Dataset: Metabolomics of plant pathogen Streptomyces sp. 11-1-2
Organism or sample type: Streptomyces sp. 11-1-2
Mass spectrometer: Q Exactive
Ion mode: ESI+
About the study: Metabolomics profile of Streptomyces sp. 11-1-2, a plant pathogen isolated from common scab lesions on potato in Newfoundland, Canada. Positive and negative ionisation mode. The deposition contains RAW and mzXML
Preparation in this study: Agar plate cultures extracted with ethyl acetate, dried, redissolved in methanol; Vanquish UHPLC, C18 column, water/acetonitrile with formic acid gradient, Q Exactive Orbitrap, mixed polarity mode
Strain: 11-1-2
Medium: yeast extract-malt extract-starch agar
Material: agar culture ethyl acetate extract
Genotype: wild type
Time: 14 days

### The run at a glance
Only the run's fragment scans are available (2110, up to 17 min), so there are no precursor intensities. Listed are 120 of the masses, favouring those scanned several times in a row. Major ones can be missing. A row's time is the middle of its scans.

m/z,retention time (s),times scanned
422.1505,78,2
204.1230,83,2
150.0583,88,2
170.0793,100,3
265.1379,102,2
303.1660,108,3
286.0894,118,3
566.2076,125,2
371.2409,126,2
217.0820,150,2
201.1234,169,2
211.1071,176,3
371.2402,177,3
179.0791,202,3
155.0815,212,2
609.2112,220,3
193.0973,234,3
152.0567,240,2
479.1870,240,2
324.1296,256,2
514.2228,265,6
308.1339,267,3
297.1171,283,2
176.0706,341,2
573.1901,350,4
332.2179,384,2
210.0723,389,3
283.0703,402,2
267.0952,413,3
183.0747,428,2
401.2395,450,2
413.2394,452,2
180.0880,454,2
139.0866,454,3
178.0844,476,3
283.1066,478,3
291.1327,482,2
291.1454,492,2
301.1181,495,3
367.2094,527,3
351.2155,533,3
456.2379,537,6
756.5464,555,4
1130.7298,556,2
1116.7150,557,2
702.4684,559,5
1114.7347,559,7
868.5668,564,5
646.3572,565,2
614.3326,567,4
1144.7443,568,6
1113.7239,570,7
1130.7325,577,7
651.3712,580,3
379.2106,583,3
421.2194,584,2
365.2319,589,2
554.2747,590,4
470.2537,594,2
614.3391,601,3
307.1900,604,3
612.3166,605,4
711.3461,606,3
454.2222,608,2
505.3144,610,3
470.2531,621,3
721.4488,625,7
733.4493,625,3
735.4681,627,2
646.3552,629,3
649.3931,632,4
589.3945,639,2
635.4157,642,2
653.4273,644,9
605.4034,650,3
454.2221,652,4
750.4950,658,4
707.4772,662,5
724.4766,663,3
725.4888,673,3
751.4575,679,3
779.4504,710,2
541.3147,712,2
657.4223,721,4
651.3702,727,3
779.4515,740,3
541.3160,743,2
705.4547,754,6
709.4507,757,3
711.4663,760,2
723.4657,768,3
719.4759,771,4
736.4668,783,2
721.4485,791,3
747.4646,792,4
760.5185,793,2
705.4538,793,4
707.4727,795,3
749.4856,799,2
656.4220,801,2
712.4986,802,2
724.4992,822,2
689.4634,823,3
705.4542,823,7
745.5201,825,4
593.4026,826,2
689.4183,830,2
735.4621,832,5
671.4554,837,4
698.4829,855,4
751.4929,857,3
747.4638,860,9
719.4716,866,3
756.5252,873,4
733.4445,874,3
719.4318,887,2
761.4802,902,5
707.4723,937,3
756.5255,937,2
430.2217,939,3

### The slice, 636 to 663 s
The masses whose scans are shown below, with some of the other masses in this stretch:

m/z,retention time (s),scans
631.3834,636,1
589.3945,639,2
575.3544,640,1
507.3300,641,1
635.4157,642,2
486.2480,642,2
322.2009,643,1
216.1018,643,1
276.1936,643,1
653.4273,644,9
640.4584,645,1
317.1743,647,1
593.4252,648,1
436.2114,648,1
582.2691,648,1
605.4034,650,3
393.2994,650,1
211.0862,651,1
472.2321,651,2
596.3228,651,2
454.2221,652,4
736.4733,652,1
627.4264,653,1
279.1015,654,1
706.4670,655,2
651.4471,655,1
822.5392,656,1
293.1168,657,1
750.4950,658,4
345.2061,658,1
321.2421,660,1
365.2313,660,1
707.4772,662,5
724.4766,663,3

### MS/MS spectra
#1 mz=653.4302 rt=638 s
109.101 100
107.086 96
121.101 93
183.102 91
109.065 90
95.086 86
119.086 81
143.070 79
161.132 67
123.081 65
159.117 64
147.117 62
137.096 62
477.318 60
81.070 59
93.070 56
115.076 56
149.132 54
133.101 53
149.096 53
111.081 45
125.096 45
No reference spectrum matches. Formula candidates: C34H61N4O6S+, score 0.16. Fragments with one fitting formula: 161.132 C12H17+, 159.117 C12H15+, 149.132 C11H17+, 149.096 C10H13O+, 147.117 C11H15+, 143.070 C7H11O3+, 137.096 C9H13O+, 133.101 C10H13+, 125.096 C8H13O+, 123.081 C8H11O+, 121.101 C9H13+, 119.086 C9H11+, 115.076 C6H11O2+, 111.081 C7H11O+, 109.101 C8H13+, 109.065 C7H9O+, 107.086 C8H11+, 95.086 C7H11+, 93.070 C7H9+, 81.070 C6H9+.

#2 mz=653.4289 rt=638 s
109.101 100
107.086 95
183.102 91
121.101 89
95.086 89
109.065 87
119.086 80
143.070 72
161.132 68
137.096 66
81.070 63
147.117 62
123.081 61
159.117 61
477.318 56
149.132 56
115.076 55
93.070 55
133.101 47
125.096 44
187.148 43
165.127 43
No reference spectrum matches. Formula candidates: C35H62N2O7P+, score 0.28. Fragments with one fitting formula: 165.127 C11H17O+, 161.132 C12H17+, 159.117 C12H15+, 149.132 C11H17+, 147.117 C11H15+, 143.070 C7H11O3+, 137.096 C9H13O+, 133.101 C10H13+, 125.096 C8H13O+, 123.081 C8H11O+, 121.101 C9H13+, 119.086 C9H11+, 115.076 C6H11O2+, 109.101 C8H13+, 109.065 C7H9O+, 107.086 C8H11+, 95.086 C7H11+, 93.070 C7H9+, 81.070 C6H9+.

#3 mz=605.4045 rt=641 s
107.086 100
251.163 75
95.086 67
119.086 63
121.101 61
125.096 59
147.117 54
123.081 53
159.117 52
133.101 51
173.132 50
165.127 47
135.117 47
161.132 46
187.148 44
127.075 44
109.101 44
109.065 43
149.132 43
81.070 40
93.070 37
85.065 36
Ion C35H57O8+, likely [M+H]+ of C35H56O8; structure open. (p = 0.83).
Fragment ions: m/z 187.148 C14H19+ | m/z 173.132 C13H17+ | m/z 165.127 C11H17O+ | m/z 161.132 C12H17+ | m/z 159.117 C12H15+ | m/z 149.132 C11H17+ | m/z 147.117 C11H15+ | m/z 135.117 C10H15+ | m/z 133.101 C10H13+ | m/z 127.075 C7H11O2+ | m/z 125.096 C8H13O+ | m/z 123.081 C8H11O+ | m/z 121.101 C9H13+ | m/z 119.086 C9H11+ | m/z 109.101 C8H13+ | m/z 109.065 C7H9O+ | m/z 107.086 C8H11+ | m/z 95.086 C7H11+ | m/z 93.070 C7H9+ | m/z 85.065 C5H9O+ | m/z 81.070 C6H9+

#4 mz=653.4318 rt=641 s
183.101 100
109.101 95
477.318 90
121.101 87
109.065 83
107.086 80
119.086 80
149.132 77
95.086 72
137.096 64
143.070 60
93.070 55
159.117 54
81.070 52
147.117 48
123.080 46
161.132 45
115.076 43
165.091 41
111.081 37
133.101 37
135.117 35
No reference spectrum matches. No formula scored well. Fragments with one fitting formula: 161.132 C12H17+, 159.117 C12H15+, 149.132 C11H17+, 147.117 C11H15+, 143.070 C7H11O3+, 137.096 C9H13O+, 135.117 C10H15+, 133.101 C10H13+, 123.080 C8H11O+, 121.101 C9H13+, 119.086 C9H11+, 115.076 C6H11O2+, 111.081 C7H11O+, 109.101 C8H13+, 109.065 C7H9O+, 107.086 C8H11+, 95.086 C7H11+, 93.070 C7H9+, 81.070 C6H9+.

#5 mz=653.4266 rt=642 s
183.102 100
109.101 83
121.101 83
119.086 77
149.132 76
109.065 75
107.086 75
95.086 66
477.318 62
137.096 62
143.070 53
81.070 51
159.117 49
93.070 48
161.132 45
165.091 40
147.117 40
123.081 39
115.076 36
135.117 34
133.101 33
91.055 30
Ion formula probably C36H61O10+. This ion alone may not settle the call. (p = 0.63).
Fragment ions: m/z 183.102 C10H15O3+ | m/z 165.091 C10H13O2+ | m/z 161.132 C12H17+ | m/z 159.117 C12H15+ | m/z 149.132 C11H17+ | m/z 147.117 C11H15+ | m/z 143.070 C7H11O3+ | m/z 137.096 C9H13O+ | m/z 135.117 C10H15+ | m/z 133.101 C10H13+ | m/z 123.081 C8H11O+ | m/z 121.101 C9H13+ | m/z 119.086 C9H11+ | m/z 115.076 C6H11O2+ | m/z 109.101 C8H13+ | m/z 109.065 C7H9O+ | m/z 107.086 C8H11+ | m/z 95.086 C7H11+ | m/z 93.070 C7H9+ | m/z 91.055 C7H7+ | m/z 81.070 C6H9+

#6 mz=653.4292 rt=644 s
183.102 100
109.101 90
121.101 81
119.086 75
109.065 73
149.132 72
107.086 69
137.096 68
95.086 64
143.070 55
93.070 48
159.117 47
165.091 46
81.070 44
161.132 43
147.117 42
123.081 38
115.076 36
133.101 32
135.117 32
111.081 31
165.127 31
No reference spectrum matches. Formula candidates: C35H62N2O7P+, score 0.18. Fragments with one fitting formula: 165.127 C11H17O+, 161.132 C12H17+, 159.117 C12H15+, 149.132 C11H17+, 147.117 C11H15+, 143.070 C7H11O3+, 137.096 C9H13O+, 135.117 C10H15+, 133.101 C10H13+, 123.081 C8H11O+, 121.101 C9H13+, 119.086 C9H11+, 115.076 C6H11O2+, 111.081 C7H11O+, 109.101 C8H13+, 109.065 C7H9O+, 107.086 C8H11+, 95.086 C7H11+, 93.070 C7H9+, 81.070 C6H9+.

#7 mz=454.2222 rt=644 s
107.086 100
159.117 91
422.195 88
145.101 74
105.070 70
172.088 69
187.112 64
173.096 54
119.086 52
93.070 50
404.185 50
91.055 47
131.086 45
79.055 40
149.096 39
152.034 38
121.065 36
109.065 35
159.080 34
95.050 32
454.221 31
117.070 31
Ion formula probably C26H32NO6+. (p = 0.61).
Fragment ions: m/z 454.221 precursor | m/z 187.112 C13H15O+ | m/z 173.096 C12H13O+ | m/z 172.088 C12H12O+• | m/z 159.117 C12H15+ | m/z 159.080 C11H11O+ | m/z 152.034 C7H6NO3+ | m/z 149.096 C10H13O+ | m/z 145.101 C11H13+ | m/z 131.086 C10H11+ | m/z 121.065 C8H9O+ | m/z 119.086 C9H11+ | m/z 117.070 C9H9+ | m/z 109.065 C7H9O+ | m/z 107.086 C8H11+ | m/z 105.070 C8H9+ | m/z 95.050 C6H7O+ | m/z 93.070 C7H9+ | m/z 91.055 C7H7+ | m/z 79.055 C6H7+

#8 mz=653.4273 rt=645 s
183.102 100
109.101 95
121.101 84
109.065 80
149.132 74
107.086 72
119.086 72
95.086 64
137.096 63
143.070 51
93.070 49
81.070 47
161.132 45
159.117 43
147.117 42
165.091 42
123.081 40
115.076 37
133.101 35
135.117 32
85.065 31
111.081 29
Ion formula probably C36H61O10+. This ion alone may not settle the call. (p = 0.82).
Fragment ions: m/z 183.102 C10H15O3+ | m/z 165.091 C10H13O2+ | m/z 161.132 C12H17+ | m/z 159.117 C12H15+ | m/z 149.132 C11H17+ | m/z 147.117 C11H15+ | m/z 143.070 C7H11O3+ | m/z 137.096 C9H13O+ | m/z 135.117 C10H15+ | m/z 133.101 C10H13+ | m/z 123.081 C8H11O+ | m/z 121.101 C9H13+ | m/z 119.086 C9H11+ | m/z 115.076 C6H11O2+ | m/z 111.081 C7H11O+ | m/z 109.101 C8H13+ | m/z 109.065 C7H9O+ | m/z 107.086 C8H11+ | m/z 95.086 C7H11+ | m/z 93.070 C7H9+ | m/z 85.065 C5H9O+ | m/z 81.070 C6H9+

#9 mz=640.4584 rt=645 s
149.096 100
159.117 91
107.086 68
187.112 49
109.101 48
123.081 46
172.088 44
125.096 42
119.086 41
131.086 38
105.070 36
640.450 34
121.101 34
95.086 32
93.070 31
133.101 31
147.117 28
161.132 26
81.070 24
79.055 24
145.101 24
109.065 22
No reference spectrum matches. Formula candidates: C39H62NO6+, score 0.59. Top candidate: [M+H]+ of C39H61NO6. Assuming C39H62NO6+: fragments: 187.112 C13H15O+, 161.132 C12H17+, 159.117 C12H15+, 149.096 C10H13O+, 147.117 C11H15+, 145.101 C11H13+, 133.101 C10H13+, 131.086 C10H11+, 125.096 C8H13O+, 123.081 C8H11O+, 121.101 C9H13+, 119.086 C9H11+, 109.101 C8H13+, 109.065 C7H9O+, 107.086 C8H11+, 105.070 C8H9+, 95.086 C7H11+, 93.070 C7H9+, 81.070 C6H9+, 79.055 C6H7+.

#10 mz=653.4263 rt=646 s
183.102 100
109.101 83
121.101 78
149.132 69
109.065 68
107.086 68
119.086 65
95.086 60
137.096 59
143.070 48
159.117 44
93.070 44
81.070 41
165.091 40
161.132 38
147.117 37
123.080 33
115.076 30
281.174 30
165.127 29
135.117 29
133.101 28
Ion formula C36H61O10+; adduct and structure open. This ion alone may not settle the call. (p = 0.90).
Fragment ions: m/z 183.102 C10H15O3+ | m/z 165.127 C11H17O+ | m/z 165.091 C10H13O2+ | m/z 161.132 C12H17+ | m/z 159.117 C12H15+ | m/z 149.132 C11H17+ | m/z 147.117 C11H15+ | m/z 143.070 C7H11O3+ | m/z 137.096 C9H13O+ | m/z 135.117 C10H15+ | m/z 133.101 C10H13+ | m/z 123.080 C8H11O+ | m/z 121.101 C9H13+ | m/z 119.086 C9H11+ | m/z 115.076 C6H11O2+ | m/z 109.101 C8H13+ | m/z 109.065 C7H9O+ | m/z 107.086 C8H11+ | m/z 95.086 C7H11+ | m/z 93.070 C7H9+ | m/z 81.070 C6H9+

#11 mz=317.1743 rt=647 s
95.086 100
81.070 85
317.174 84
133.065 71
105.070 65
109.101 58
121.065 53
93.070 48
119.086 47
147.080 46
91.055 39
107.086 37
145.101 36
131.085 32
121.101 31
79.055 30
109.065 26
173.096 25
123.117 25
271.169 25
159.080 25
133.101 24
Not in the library, but it fragments like 3-HYDROXY-4-(SUCCIN-2-YL)-CARYOLANE delta-LACTONE (CC12CCC3C(CC3(C)C)C3(C1)OC(=O)CC(C(=O)O)C3CC2) offset by -4.0313 = -H4. Likely C19H24O4, observed as [M+H]+. The formula is firmer than the structure.
Fragment ions: m/z 317.174 precursor | m/z 173.096 C12H13O+ | m/z 159.080 C11H11O+ | m/z 147.080 C10H11O+ | m/z 145.101 C11H13+ | m/z 133.101 C10H13+ | m/z 133.065 C9H9O+ | m/z 131.085 C10H11+ | m/z 123.117 C9H15+ | m/z 121.101 C9H13+ | m/z 121.065 C8H9O+ | m/z 119.086 C9H11+ | m/z 109.101 C8H13+ | m/z 109.065 C7H9O+ | m/z 107.086 C8H11+ | m/z 105.070 C8H9+ | m/z 95.086 C7H11+ | m/z 93.070 C7H9+ | m/z 91.055 C7H7+ | m/z 81.070 C6H9+ | m/z 79.055 C6H7+

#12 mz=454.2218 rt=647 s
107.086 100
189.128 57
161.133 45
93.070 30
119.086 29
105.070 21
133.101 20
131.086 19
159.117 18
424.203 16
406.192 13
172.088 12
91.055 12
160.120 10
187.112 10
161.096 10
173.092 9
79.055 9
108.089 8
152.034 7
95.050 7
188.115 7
Ion formula C26H32NO6+; adduct and structure open. A better scan would help confirm this. (p = 0.95).
Fragment ions: m/z 189.128 C13H17O+ | m/z 187.112 C13H15O+ | m/z 172.088 C12H12O+• | m/z 161.133 C12H17+ | m/z 161.096 C11H13O+ | m/z 159.117 C12H15+ | m/z 152.034 C7H6NO3+ | m/z 133.101 C10H13+ | m/z 131.086 C10H11+ | m/z 119.086 C9H11+ | m/z 107.086 C8H11+ | m/z 105.070 C8H9+ | m/z 95.050 C6H7O+ | m/z 93.070 C7H9+ | m/z 91.055 C7H7+ | m/z 79.055 C6H7+

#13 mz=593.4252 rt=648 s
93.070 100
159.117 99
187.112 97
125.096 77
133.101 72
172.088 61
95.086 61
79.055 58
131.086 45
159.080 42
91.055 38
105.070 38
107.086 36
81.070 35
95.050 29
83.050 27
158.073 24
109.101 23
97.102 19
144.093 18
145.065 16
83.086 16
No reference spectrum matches. Formula candidates: C31H61O10+, score 0.52. Top candidate: [M+H]+ of C31H60O10. Assuming C31H61O10+: fragments: 187.112 C13H15O+, 159.117 C12H15+, 159.080 C11H11O+, 145.065 C10H9O+, 133.101 C10H13+, 131.086 C10H11+, 125.096 C8H13O+, 109.101 C8H13+, 107.086 C8H11+, 105.070 C8H9+, 97.102 C7H13+, 95.086 C7H11+, 95.050 C6H7O+, 93.070 C7H9+, 91.055 C7H7+, 83.086 C6H11+, 83.050 C5H7O+, 81.070 C6H9+, 79.055 C6H7+.

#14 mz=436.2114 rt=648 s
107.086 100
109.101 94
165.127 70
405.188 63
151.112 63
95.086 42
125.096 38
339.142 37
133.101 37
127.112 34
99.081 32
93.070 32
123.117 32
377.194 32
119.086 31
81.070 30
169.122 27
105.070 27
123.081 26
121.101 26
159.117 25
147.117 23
Ion formula probably C26H30NO5+. This ion alone may not settle the call. (p = 0.64).
Fragment ions: m/z 169.122 C10H17O2+ | m/z 165.127 C11H17O+ | m/z 159.117 C12H15+ | m/z 151.112 C10H15O+ | m/z 147.117 C11H15+ | m/z 133.101 C10H13+ | m/z 127.112 C8H15O+ | m/z 125.096 C8H13O+ | m/z 123.117 C9H15+ | m/z 123.081 C8H11O+ | m/z 121.101 C9H13+ | m/z 119.086 C9H11+ | m/z 109.101 C8H13+ | m/z 107.086 C8H11+ | m/z 105.070 C8H9+ | m/z 99.081 C6H11O+ | m/z 95.086 C7H11+ | m/z 93.070 C7H9+ | m/z 81.070 C6H9+

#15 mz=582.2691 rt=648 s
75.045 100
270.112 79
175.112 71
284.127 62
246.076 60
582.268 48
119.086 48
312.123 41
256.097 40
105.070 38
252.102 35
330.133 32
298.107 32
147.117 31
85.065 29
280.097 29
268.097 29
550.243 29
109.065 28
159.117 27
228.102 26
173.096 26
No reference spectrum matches. No formula scored well. Neutral losses: CH4O to 550.243. Fragments with one fitting formula: 173.096 C12H13O+, 159.117 C12H15+, 147.117 C11H15+, 119.086 C9H11+, 109.065 C7H9O+, 105.070 C8H9+, 85.065 C5H9O+.

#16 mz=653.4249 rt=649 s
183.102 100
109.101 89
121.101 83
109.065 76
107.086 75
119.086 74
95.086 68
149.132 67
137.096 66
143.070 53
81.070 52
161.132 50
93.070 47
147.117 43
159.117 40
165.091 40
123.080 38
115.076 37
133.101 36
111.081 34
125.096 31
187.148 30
Ion formula probably C36H61O10+. This ion alone may not settle the call. (p = 0.85).
Fragment ions: m/z 187.148 C14H19+ | m/z 183.102 C10H15O3+ | m/z 165.091 C10H13O2+ | m/z 161.132 C12H17+ | m/z 159.117 C12H15+ | m/z 149.132 C11H17+ | m/z 147.117 C11H15+ | m/z 143.070 C7H11O3+ | m/z 137.096 C9H13O+ | m/z 133.101 C10H13+ | m/z 125.096 C8H13O+ | m/z 123.080 C8H11O+ | m/z 121.101 C9H13+ | m/z 119.086 C9H11+ | m/z 115.076 C6H11O2+ | m/z 111.081 C7H11O+ | m/z 109.101 C8H13+ | m/z 109.065 C7H9O+ | m/z 107.086 C8H11+ | m/z 95.086 C7H11+ | m/z 93.070 C7H9+ | m/z 81.070 C6H9+

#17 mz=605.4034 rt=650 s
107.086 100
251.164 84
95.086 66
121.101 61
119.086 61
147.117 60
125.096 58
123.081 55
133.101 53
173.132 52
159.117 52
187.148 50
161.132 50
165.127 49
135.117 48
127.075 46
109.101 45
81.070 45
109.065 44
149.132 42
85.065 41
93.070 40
Ion C35H57O8+, likely [M+H]+ of C35H56O8; structure open. (p = 0.83).
Fragment ions: m/z 251.164 C15H23O3+ | m/z 187.148 C14H19+ | m/z 173.132 C13H17+ | m/z 165.127 C11H17O+ | m/z 161.132 C12H17+ | m/z 159.117 C12H15+ | m/z 149.132 C11H17+ | m/z 147.117 C11H15+ | m/z 135.117 C10H15+ | m/z 133.101 C10H13+ | m/z 127.075 C7H11O2+ | m/z 125.096 C8H13O+ | m/z 123.081 C8H11O+ | m/z 121.101 C9H13+ | m/z 119.086 C9H11+ | m/z 109.101 C8H13+ | m/z 109.065 C7H9O+ | m/z 107.086 C8H11+ | m/z 95.086 C7H11+ | m/z 93.070 C7H9+ | m/z 85.065 C5H9O+ | m/z 81.070 C6H9+

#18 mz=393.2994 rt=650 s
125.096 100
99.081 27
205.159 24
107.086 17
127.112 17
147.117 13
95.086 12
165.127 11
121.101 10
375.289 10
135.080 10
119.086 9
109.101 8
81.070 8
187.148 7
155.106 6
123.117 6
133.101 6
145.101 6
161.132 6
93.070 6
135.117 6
Ion formula C24H41O4+; adduct and structure open. (p = 0.99).
Fragment ions: m/z 375.289 C24H39O3+ (H2O lost) | m/z 205.159 C14H21O+ | m/z 187.148 C14H19+ | m/z 165.127 C11H17O+ | m/z 161.132 C12H17+ | m/z 155.106 C9H15O2+ | m/z 147.117 C11H15+ | m/z 145.101 C11H13+ | m/z 135.117 C10H15+ | m/z 135.080 C9H11O+ | m/z 133.101 C10H13+ | m/z 127.112 C8H15O+ | m/z 125.096 C8H13O+ | m/z 123.117 C9H15+ | m/z 121.101 C9H13+ | m/z 119.086 C9H11+ | m/z 109.101 C8H13+ | m/z 107.086 C8H11+ | m/z 99.081 C6H11O+ | m/z 95.086 C7H11+ | m/z 93.070 C7H9+ | m/z 81.070 C6H9+

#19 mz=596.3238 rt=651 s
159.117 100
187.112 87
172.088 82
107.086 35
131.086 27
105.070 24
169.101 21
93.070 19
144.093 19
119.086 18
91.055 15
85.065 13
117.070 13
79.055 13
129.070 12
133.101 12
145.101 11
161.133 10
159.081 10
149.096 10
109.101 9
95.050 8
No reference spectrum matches. No formula scored well. Fragments with one fitting formula: 169.101 C13H13+, 161.133 C12H17+, 159.117 C12H15+, 149.096 C10H13O+, 145.101 C11H13+, 133.101 C10H13+, 131.086 C10H11+, 129.070 C10H9+, 119.086 C9H11+, 117.070 C9H9+, 109.101 C8H13+, 107.086 C8H11+, 105.070 C8H9+, 95.050 C6H7O+, 93.070 C7H9+, 91.055 C7H7+, 85.065 C5H9O+, 79.055 C6H7+.

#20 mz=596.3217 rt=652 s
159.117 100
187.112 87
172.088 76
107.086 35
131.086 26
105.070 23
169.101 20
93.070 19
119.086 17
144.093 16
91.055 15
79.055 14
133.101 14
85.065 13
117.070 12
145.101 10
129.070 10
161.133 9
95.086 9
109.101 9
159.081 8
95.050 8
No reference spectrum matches. Formula candidates: C34H46NO8+, score 0.82. Top candidate: [M+H]+ of C34H45NO8. Assuming C34H46NO8+: assigned product ions: 187.112 C13H15O+, 169.101 C13H13+, 161.133 C12H17+, 159.117 C12H15+, 159.081 C11H11O+, 145.101 C11H13+, 133.101 C10H13+, 131.086 C10H11+, 129.070 C10H9+, 119.086 C9H11+, 117.070 C9H9+, 109.101 C8H13+, 107.086 C8H11+, 105.070 C8H9+, 95.086 C7H11+, 95.050 C6H7O+, 93.070 C7H9+, 91.055 C7H7+, 85.065 C5H9O+, 79.055 C6H7+.

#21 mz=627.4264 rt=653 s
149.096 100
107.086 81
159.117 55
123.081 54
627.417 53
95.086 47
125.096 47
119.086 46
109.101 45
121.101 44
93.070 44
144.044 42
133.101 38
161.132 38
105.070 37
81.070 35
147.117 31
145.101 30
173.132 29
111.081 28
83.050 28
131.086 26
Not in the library, but it fragments like carbenoxolone (CC1(C(=O)O)CCC2(C)CCC3(C)C(=CC(=O)C4C5(C)CCC(OC(=O)CCC(=O)O)C(C)(C)C5CCC43C)C2C1) offset by +56.0626 = +C4H8. That gives C38H58O7 ([M+H]+). The link is tentative.
Fragment ions: m/z 173.132 C13H17+ | m/z 161.132 C12H17+ | m/z 159.117 C12H15+ | m/z 149.096 C10H13O+ | m/z 147.117 C11H15+ | m/z 145.101 C11H13+ | m/z 133.101 C10H13+ | m/z 131.086 C10H11+ | m/z 123.081 C8H11O+ | m/z 121.101 C9H13+ | m/z 119.086 C9H11+ | m/z 111.081 C7H11O+ | m/z 109.101 C8H13+ | m/z 107.086 C8H11+ | m/z 105.070 C8H9+ | m/z 95.086 C7H11+ | m/z 93.070 C7H9+ | m/z 83.050 C5H7O+ | m/z 81.070 C6H9+

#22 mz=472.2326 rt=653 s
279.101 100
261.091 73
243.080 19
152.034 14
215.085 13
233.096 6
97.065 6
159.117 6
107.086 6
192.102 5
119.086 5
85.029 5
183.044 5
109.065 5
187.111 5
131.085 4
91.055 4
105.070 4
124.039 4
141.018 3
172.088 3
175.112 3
Ion formula probably C26H34NO7+. This ion alone may not settle the call. (p = 0.69).
Fragment ions: m/z 279.101 C18H15O3+ | m/z 243.080 C18H11O+ | m/z 233.096 C17H13O+ | m/z 215.085 C17H11+ | m/z 192.102 C11H14NO2+ | m/z 187.111 C13H15O+ | m/z 183.044 C12H7O2+ | m/z 159.117 C12H15+ | m/z 152.034 C7H6NO3+ | m/z 131.085 C10H11+ | m/z 119.086 C9H11+ | m/z 109.065 C7H9O+ | m/z 107.086 C8H11+ | m/z 97.065 C6H9O+ | m/z 85.029 C4H5O2+

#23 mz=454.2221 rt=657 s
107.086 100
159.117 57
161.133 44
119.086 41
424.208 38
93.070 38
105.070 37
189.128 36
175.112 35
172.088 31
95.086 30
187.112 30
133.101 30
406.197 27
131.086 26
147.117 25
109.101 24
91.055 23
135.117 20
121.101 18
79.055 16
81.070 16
Ion formula probably C26H32NO6+. A better scan would help confirm this. (p = 0.85).
Fragment ions: m/z 189.128 C13H17O+ | m/z 187.112 C13H15O+ | m/z 175.112 C12H15O+ | m/z 172.088 C12H12O+• | m/z 161.133 C12H17+ | m/z 159.117 C12H15+ | m/z 147.117 C11H15+ | m/z 135.117 C10H15+ | m/z 133.101 C10H13+ | m/z 131.086 C10H11+ | m/z 121.101 C9H13+ | m/z 119.086 C9H11+ | m/z 109.101 C8H13+ | m/z 107.086 C8H11+ | m/z 105.070 C8H9+ | m/z 95.086 C7H11+ | m/z 93.070 C7H9+ | m/z 91.055 C7H7+ | m/z 81.070 C6H9+ | m/z 79.055 C6H7+

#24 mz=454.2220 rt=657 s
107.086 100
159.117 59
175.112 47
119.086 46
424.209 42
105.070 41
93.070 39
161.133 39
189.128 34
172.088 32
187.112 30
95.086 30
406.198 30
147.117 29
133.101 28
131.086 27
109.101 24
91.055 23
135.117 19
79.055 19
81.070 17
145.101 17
Ion formula probably C26H32NO6+. A better scan would help confirm this. (p = 0.82).
Fragment ions: m/z 189.128 C13H17O+ | m/z 187.112 C13H15O+ | m/z 175.112 C12H15O+ | m/z 172.088 C12H12O+• | m/z 161.133 C12H17+ | m/z 159.117 C12H15+ | m/z 147.117 C11H15+ | m/z 145.101 C11H13+ | m/z 135.117 C10H15+ | m/z 133.101 C10H13+ | m/z 131.086 C10H11+ | m/z 119.086 C9H11+ | m/z 109.101 C8H13+ | m/z 107.086 C8H11+ | m/z 105.070 C8H9+ | m/z 95.086 C7H11+ | m/z 93.070 C7H9+ | m/z 91.055 C7H7+ | m/z 81.070 C6H9+ | m/z 79.055 C6H7+

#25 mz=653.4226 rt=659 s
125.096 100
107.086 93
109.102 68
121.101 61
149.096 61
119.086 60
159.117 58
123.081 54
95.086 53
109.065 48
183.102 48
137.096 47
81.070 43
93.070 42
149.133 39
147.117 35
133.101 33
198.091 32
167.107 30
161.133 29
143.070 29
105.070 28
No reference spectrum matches. No formula scored well. Fragments with one fitting formula: 161.133 C12H17+, 159.117 C12H15+, 149.133 C11H17+, 149.096 C10H13O+, 147.117 C11H15+, 143.070 C7H11O3+, 137.096 C9H13O+, 133.101 C10H13+, 125.096 C8H13O+, 123.081 C8H11O+, 121.101 C9H13+, 119.086 C9H11+, 109.102 C8H13+, 109.065 C7H9O+, 107.086 C8H11+, 105.070 C8H9+, 95.086 C7H11+, 93.070 C7H9+.

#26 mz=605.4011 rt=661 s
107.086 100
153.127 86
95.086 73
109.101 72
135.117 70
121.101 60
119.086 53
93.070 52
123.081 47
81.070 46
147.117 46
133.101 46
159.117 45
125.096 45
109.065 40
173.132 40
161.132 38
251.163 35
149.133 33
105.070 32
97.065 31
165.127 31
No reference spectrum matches. Formula candidates: C30H57N2O10+, score 0.13. Fragments with one fitting formula: 173.132 C13H17+, 165.127 C11H17O+, 161.132 C12H17+, 159.117 C12H15+, 153.127 C10H17O+, 149.133 C11H17+, 147.117 C11H15+, 135.117 C10H15+, 133.101 C10H13+, 125.096 C8H13O+, 123.081 C8H11O+, 121.101 C9H13+, 119.086 C9H11+, 109.101 C8H13+, 109.065 C7H9O+, 107.086 C8H11+, 105.070 C8H9+, 97.065 C6H9O+, 95.086 C7H11+, 93.070 C7H9+, 81.070 C6H9+.

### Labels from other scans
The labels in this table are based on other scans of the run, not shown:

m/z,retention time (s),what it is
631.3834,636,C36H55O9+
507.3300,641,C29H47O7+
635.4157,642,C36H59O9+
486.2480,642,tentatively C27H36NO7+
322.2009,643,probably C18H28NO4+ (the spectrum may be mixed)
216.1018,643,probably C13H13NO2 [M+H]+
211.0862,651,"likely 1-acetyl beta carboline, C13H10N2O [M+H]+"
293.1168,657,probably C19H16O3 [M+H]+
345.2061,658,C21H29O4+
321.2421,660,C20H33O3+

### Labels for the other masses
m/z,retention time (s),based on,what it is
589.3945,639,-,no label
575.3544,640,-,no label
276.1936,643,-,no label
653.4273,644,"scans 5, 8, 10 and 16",tentatively C36H61O10+
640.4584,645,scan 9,no label
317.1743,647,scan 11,probably C19H24O4 [M+H]+
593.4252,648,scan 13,no label
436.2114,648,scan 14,tentatively C26H30NO5+
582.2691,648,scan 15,no label
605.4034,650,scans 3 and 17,probably C35H56O8 [M+H]+
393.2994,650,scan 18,C24H41O4+
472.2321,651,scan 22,tentatively C26H34NO7+
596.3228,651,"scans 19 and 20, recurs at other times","no label (perhaps background, or a peak's tail)"
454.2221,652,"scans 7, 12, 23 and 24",tentatively C26H32NO6+
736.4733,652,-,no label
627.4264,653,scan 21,probably C38H58O7 [M+H]+
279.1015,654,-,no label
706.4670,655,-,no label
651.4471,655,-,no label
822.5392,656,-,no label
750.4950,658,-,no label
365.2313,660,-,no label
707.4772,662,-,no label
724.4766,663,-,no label